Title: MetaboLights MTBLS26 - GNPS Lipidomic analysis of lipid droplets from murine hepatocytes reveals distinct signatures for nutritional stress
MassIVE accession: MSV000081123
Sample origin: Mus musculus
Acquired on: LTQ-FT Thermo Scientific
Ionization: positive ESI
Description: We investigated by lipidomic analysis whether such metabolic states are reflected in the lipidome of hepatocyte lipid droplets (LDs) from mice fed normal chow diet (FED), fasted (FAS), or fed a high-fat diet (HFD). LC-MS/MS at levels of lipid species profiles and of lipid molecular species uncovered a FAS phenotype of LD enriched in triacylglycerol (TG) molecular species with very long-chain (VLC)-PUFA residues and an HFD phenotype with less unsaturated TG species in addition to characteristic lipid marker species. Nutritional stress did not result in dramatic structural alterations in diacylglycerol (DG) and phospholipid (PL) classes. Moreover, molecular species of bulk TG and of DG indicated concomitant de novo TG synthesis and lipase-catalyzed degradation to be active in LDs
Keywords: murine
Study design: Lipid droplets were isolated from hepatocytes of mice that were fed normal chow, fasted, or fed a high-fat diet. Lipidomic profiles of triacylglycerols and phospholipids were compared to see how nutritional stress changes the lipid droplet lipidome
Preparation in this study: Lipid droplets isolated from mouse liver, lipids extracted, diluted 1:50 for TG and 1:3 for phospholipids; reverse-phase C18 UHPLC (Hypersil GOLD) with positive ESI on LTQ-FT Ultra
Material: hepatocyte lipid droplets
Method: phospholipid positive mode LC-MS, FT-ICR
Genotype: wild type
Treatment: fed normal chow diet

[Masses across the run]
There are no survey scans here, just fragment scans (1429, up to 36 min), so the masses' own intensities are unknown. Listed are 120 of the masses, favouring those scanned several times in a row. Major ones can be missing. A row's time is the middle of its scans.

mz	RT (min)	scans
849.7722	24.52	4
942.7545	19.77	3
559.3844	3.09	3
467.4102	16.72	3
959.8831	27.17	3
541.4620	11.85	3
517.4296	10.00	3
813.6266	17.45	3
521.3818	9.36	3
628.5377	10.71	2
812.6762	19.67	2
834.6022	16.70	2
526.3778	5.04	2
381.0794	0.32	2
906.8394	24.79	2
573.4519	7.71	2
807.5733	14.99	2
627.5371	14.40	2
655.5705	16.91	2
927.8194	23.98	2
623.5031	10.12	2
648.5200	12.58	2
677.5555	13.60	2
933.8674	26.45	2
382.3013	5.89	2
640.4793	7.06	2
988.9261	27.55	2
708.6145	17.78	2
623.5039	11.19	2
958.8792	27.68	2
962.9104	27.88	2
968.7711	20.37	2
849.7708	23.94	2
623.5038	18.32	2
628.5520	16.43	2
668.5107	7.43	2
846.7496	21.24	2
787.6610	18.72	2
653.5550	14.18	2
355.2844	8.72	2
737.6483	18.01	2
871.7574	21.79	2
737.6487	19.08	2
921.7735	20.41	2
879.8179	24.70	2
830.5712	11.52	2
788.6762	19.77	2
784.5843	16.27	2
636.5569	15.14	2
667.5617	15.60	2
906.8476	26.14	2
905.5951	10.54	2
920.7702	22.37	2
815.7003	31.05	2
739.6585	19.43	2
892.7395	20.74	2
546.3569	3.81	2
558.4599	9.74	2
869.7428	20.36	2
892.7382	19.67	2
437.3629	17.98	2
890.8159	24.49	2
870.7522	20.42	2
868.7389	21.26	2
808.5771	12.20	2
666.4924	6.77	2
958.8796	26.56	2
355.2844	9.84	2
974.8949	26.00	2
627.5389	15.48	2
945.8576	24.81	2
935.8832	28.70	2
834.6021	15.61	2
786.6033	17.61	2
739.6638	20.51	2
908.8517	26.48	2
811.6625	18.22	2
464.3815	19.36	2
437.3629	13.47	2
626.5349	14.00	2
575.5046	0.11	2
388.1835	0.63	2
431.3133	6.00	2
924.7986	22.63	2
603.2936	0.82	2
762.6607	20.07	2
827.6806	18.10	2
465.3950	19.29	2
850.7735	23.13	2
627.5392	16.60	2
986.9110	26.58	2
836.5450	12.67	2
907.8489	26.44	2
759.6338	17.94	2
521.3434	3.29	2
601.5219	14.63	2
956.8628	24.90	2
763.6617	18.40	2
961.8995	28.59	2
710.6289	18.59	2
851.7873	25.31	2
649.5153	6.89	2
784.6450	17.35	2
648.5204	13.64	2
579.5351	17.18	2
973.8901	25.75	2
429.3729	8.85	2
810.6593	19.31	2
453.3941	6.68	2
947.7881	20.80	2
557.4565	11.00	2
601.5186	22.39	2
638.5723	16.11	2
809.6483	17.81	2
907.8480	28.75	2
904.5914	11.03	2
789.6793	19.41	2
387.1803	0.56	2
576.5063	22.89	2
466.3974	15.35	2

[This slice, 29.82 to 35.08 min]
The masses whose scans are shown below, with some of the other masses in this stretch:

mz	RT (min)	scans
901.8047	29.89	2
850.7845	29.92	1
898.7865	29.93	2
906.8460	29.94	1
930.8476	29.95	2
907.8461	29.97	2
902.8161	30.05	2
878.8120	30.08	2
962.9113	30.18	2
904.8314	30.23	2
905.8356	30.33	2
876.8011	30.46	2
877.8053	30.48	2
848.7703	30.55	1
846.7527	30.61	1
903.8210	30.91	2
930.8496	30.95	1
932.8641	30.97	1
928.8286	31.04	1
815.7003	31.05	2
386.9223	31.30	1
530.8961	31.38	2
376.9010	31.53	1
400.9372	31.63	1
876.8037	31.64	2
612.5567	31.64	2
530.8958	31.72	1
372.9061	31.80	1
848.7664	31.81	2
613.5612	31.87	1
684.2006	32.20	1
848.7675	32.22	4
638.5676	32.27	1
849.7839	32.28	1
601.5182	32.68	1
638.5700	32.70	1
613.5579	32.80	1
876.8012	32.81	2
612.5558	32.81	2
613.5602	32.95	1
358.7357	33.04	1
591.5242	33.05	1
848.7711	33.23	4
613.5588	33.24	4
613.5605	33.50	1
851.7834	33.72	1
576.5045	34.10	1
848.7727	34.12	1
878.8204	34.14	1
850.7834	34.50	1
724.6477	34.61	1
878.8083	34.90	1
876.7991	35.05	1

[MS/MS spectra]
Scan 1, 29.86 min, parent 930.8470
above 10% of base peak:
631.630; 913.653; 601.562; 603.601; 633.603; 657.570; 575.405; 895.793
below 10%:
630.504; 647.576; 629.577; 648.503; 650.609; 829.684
Tentative composition C59H112NO6+. Estimated probability 0.54.
Peak assignments: 650.609 C41H80NO4+ | 629.577 C38H77O6+

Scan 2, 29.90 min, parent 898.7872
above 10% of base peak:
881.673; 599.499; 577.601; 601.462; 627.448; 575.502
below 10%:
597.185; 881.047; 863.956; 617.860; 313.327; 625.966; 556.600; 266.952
Ion formula C57H104NO6+; adduct and structure open. Much of the strong signal is not assigned to this ion.

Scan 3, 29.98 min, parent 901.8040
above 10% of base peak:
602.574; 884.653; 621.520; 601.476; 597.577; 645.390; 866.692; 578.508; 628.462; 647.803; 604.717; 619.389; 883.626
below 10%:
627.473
Tentative composition C57H106NO6+. The selected precursor is its M+1 isotope peak.

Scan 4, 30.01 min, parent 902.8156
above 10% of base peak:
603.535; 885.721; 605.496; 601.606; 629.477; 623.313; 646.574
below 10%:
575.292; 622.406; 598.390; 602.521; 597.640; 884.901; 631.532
Ion formula C57H108NO6+; adduct and structure open. Estimated probability 1.00. Likely class: Glycerolipids.
Peak assignments: 646.574 C41H76NO4+ | 603.535 C39H71O4+

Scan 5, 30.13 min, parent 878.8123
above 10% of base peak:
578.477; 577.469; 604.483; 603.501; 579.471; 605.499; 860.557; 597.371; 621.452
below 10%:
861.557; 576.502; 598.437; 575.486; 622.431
Tentative composition C55H108NO6+. This scan alone may not settle the call. Much of the strong signal is not assigned to this ion.

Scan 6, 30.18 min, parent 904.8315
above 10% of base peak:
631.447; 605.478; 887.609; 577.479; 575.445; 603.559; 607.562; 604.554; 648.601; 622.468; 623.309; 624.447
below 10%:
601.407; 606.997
Tentative composition C57H110NO6+. Much of the strong signal is not assigned to this ion.

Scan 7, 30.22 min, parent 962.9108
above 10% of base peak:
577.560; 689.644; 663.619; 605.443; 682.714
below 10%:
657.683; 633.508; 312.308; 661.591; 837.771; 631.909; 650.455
Ion formula C61H120NO6+; adduct and structure open. Estimated probability 1.00. Likely class: Glycerolipids.
Peak assignments: 689.644 C45H85O4+ | 577.560 C38H73O3+

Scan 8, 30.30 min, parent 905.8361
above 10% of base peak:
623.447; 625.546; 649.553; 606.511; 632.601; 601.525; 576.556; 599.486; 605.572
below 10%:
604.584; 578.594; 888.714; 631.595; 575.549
Tentative composition C57H110NO6+. The selected precursor is its M+1 isotope peak.

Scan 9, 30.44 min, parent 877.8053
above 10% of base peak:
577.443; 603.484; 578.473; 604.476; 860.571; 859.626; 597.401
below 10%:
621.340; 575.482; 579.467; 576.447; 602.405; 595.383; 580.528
Tentative composition C55H106NO6+. The selected precursor is its M+1 isotope peak.

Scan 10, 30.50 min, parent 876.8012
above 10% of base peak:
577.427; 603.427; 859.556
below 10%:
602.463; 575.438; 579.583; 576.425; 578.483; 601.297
Tentative composition C55H106NO6+. This scan alone may not settle the call. Much of the strong signal is not assigned to this ion.

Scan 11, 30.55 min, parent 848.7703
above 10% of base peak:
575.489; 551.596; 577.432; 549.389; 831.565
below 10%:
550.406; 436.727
Tentative composition C53H102NO6+. This scan alone may not settle the call. Estimated probability 0.73.

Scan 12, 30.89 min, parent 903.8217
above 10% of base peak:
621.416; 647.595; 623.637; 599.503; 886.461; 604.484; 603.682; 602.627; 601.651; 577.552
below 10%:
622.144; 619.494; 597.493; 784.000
Tentative composition C57H108NO6+. The selected precursor is its M+1 isotope peak. Estimated probability 0.69.

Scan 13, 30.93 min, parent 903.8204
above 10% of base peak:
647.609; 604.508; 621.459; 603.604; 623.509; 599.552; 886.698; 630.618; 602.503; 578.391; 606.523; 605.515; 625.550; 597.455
Tentative composition C57H108NO6+. The selected precursor is its M+1 isotope peak.

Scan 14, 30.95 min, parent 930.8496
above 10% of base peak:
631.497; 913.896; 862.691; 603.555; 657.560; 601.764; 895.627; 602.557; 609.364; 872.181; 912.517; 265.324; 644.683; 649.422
Tentative composition C59H112NO6+. Much of the strong signal is not assigned to this ion.

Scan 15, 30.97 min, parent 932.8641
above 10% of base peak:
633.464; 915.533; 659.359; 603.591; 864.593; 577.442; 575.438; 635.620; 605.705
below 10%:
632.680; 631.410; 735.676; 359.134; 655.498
Tentative composition C59H114NO6+. Much of the strong signal is not assigned to this ion.

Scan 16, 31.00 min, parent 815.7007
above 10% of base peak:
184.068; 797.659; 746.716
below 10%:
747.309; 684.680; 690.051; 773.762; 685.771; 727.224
Ion formula C47H96N2O6P+; adduct and structure open.

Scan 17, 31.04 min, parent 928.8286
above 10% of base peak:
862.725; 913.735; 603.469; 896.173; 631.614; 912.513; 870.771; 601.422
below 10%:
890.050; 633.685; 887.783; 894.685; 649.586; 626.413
Tentative composition C59H110NO6+. Much of the strong signal is not assigned to this ion.

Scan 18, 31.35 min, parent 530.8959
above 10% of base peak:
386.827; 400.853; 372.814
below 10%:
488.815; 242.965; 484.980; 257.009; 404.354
Reads as inorganic or metal-containing ion. Estimated probability 0.65.

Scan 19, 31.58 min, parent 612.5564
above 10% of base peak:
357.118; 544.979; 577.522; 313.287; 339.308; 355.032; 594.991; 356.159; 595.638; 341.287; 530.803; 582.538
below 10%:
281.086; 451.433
Tentative composition C37H74NO5+. Much of the strong signal is not assigned to this ion.

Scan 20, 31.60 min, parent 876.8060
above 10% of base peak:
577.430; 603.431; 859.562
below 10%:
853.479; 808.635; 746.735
Tentative composition C55H106NO6+. This scan alone may not settle the call. Much of the strong signal is not assigned to this ion.

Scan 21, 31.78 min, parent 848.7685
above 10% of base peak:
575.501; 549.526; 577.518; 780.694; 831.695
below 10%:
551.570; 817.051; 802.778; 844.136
Tentative composition C53H102NO6+.
Peak assignments: 577.518 C37H69O4+ | 575.501 C37H67O4+ | 549.526 C36H69O3+

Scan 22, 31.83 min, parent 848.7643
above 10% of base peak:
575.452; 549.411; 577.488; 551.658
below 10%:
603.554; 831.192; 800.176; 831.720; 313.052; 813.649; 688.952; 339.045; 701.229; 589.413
Ion formula C53H102NO6+; adduct and structure open. This scan alone may not settle the call. Much of the strong signal is not assigned to this ion.

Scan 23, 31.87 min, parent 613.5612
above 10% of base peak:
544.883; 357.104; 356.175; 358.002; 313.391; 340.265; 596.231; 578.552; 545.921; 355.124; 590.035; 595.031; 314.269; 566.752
Tentative composition C37H74NO5+. The selected precursor is its M+1 isotope peak.

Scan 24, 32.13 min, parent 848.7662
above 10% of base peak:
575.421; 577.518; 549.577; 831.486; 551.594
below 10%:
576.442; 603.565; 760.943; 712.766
Tentative composition C53H102NO6+. Much of the strong signal is not assigned to this ion.

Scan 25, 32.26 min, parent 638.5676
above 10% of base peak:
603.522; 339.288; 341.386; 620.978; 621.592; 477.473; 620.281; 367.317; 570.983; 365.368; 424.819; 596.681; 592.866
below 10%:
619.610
Tentative composition C39H76NO5+.

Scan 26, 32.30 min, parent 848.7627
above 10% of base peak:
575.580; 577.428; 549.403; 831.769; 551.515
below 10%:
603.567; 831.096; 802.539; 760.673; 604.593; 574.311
Tentative composition C53H102NO6+. This scan alone may not settle the call. Much of the strong signal is not assigned to this ion.

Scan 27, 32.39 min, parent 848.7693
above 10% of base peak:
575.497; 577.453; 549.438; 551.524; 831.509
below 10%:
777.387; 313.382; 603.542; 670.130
Tentative composition C53H102NO6+. Much of the strong signal is not assigned to this ion.

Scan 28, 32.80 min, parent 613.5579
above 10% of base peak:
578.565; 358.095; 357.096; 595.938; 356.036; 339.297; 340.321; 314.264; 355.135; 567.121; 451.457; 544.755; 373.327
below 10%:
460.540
Tentative composition C37H74NO5+. The selected precursor is its M+1 isotope peak.

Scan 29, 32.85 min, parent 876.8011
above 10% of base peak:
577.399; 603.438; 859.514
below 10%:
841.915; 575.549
Tentative composition C55H106NO6+. This scan alone may not settle the call. Much of the strong signal is not assigned to this ion.

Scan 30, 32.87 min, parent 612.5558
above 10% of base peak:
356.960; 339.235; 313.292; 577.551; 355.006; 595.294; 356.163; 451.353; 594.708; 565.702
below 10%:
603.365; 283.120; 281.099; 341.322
Tentative composition C37H74NO5+. This scan alone may not settle the call. Much of the strong signal is not assigned to this ion.

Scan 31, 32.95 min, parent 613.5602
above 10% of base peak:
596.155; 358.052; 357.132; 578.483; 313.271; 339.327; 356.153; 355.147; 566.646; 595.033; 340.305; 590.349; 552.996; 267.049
Tentative composition C37H74NO5+. The selected precursor is its M+1 isotope peak.

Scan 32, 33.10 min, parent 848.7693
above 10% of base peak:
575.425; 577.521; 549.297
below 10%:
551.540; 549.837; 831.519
Tentative composition C53H102NO6+. Much of the strong signal is not assigned to this ion.

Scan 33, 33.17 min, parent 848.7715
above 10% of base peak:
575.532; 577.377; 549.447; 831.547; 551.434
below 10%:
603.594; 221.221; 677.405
Tentative composition C53H102NO6+. Estimated probability 0.52.
Peak assignments: 551.434 C33H59O6+ | 549.447 C34H61O5+

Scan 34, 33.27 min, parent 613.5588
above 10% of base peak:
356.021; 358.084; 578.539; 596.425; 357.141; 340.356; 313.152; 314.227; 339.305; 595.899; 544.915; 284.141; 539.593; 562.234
Tentative composition C37H74NO5+. The selected precursor is its M+1 isotope peak.

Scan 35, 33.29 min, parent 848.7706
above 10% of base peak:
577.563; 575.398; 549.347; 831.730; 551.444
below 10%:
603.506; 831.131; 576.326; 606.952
Tentative composition C53H102NO6+. This scan alone may not settle the call. Much of the strong signal is not assigned to this ion.

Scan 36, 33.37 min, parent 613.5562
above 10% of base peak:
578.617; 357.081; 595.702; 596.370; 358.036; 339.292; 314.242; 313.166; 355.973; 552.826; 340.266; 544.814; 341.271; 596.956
Tentative composition C37H74NO5+. The selected precursor is its M+1 isotope peak.

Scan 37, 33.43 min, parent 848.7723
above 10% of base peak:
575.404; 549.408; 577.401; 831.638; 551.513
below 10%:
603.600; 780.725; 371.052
Tentative composition C53H102NO6+. Much of the strong signal is not assigned to this ion.

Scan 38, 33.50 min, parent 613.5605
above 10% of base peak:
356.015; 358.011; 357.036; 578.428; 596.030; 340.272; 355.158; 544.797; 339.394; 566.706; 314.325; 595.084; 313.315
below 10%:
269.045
Tentative composition C37H74NO5+. The selected precursor is its M+1 isotope peak.

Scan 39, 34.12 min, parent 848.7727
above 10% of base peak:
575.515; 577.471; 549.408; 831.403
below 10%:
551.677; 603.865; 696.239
Tentative composition C53H102NO6+. Estimated probability 0.61.

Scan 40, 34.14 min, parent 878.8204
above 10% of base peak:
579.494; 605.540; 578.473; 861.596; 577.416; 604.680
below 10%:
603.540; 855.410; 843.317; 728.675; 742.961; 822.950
Tentative composition C55H108NO6+. Estimated probability 0.53.
Peak assignments: 728.675 C44H90NO6+ loss of C11H18 | 604.680 C42H86N+ | 579.494 C36H67O5+

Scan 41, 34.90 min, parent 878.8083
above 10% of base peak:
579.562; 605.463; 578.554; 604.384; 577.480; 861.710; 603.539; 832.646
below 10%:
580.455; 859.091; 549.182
Tentative composition C55H106NO6+. The selected precursor is its M+2 isotope peak. Estimated probability 0.61.

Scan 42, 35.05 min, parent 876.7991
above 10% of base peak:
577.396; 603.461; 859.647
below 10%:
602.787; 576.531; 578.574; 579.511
Tentative composition C55H106NO6+. This scan alone may not settle the call. Much of the strong signal is not assigned to this ion.

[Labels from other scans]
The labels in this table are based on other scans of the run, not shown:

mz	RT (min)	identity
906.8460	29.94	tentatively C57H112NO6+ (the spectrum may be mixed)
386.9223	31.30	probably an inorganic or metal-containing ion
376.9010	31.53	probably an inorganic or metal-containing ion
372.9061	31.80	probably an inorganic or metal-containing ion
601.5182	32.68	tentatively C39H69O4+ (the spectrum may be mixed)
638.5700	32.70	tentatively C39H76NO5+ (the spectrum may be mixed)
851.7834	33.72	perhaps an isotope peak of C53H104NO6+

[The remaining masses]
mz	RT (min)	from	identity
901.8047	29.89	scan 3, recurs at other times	perhaps an isotope peak of C57H106NO6+ (perhaps background, or a peak's tail)
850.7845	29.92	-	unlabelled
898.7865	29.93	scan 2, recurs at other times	probably C57H104NO6+ (the spectrum may be mixed) (perhaps background, or a peak's tail)
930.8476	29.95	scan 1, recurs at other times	tentatively C59H112NO6+ (perhaps background, or a peak's tail)
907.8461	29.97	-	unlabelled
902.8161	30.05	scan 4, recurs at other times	C57H108NO6+ (perhaps background, or a peak's tail)
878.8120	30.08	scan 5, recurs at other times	tentatively C55H108NO6+ (the spectrum may be mixed) (perhaps background, or a peak's tail)
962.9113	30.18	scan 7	C61H120NO6+
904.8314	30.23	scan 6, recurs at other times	tentatively C57H110NO6+ (the spectrum may be mixed) (perhaps background, or a peak's tail)
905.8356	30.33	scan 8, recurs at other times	perhaps an isotope peak of C57H110NO6+ (perhaps background, or a peak's tail)
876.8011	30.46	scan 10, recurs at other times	tentatively C55H106NO6+ (the spectrum may be mixed) (perhaps background, or a peak's tail)
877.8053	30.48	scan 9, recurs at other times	perhaps an isotope peak of C55H106NO6+ (perhaps background, or a peak's tail)
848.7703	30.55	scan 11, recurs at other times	tentatively C53H102NO6+ (perhaps background, or a peak's tail)
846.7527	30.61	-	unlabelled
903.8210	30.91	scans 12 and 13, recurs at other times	perhaps an isotope peak of C57H108NO6+ (perhaps background, or a peak's tail)
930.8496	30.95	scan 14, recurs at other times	tentatively C59H112NO6+ (the spectrum may be mixed) (perhaps background, or a peak's tail)
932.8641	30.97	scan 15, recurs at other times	tentatively C59H114NO6+ (the spectrum may be mixed) (perhaps background, or a peak's tail)
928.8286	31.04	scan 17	tentatively C59H110NO6+ (the spectrum may be mixed)
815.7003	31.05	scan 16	probably C47H96N2O6P+
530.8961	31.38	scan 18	probably an inorganic or metal-containing ion
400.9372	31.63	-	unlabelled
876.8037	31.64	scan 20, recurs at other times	tentatively C55H106NO6+ (the spectrum may be mixed) (perhaps background, or a peak's tail)
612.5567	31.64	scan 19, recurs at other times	tentatively C37H74NO5+ (the spectrum may be mixed) (perhaps background, or a peak's tail)
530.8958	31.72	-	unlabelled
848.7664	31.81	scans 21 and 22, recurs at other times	tentatively C53H102NO6+ (perhaps background, or a peak's tail)
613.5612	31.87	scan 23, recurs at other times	perhaps an isotope peak of C37H74NO5+ (perhaps background, or a peak's tail)
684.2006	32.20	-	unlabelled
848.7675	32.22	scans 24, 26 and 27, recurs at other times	tentatively C53H102NO6+ (the spectrum may be mixed) (perhaps background, or a peak's tail)
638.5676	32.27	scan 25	tentatively C39H76NO5+
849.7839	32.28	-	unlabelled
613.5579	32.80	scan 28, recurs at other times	perhaps an isotope peak of C37H74NO5+ (perhaps background, or a peak's tail)
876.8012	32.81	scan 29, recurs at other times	tentatively C55H106NO6+ (the spectrum may be mixed) (perhaps background, or a peak's tail)
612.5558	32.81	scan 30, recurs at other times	tentatively C37H74NO5+ (the spectrum may be mixed) (perhaps background, or a peak's tail)
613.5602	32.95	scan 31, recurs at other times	perhaps an isotope peak of C37H74NO5+ (perhaps background, or a peak's tail)
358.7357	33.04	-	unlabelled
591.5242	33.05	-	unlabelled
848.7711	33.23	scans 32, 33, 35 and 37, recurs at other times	tentatively C53H102NO6+ (the spectrum may be mixed) (perhaps background, or a peak's tail)
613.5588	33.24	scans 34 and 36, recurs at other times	perhaps an isotope peak of C37H74NO5+ (perhaps background, or a peak's tail)
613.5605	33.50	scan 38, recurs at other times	perhaps an isotope peak of C37H74NO5+ (perhaps background, or a peak's tail)
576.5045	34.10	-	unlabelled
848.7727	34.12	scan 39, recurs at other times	tentatively C53H102NO6+ (perhaps background, or a peak's tail)
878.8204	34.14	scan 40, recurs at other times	tentatively C55H108NO6+ (perhaps background, or a peak's tail)
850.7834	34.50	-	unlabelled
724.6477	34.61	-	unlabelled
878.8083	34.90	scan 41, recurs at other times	perhaps an isotope peak of C55H106NO6+ (perhaps background, or a peak's tail)
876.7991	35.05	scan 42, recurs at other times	tentatively C55H106NO6+ (the spectrum may be mixed) (perhaps background, or a peak's tail)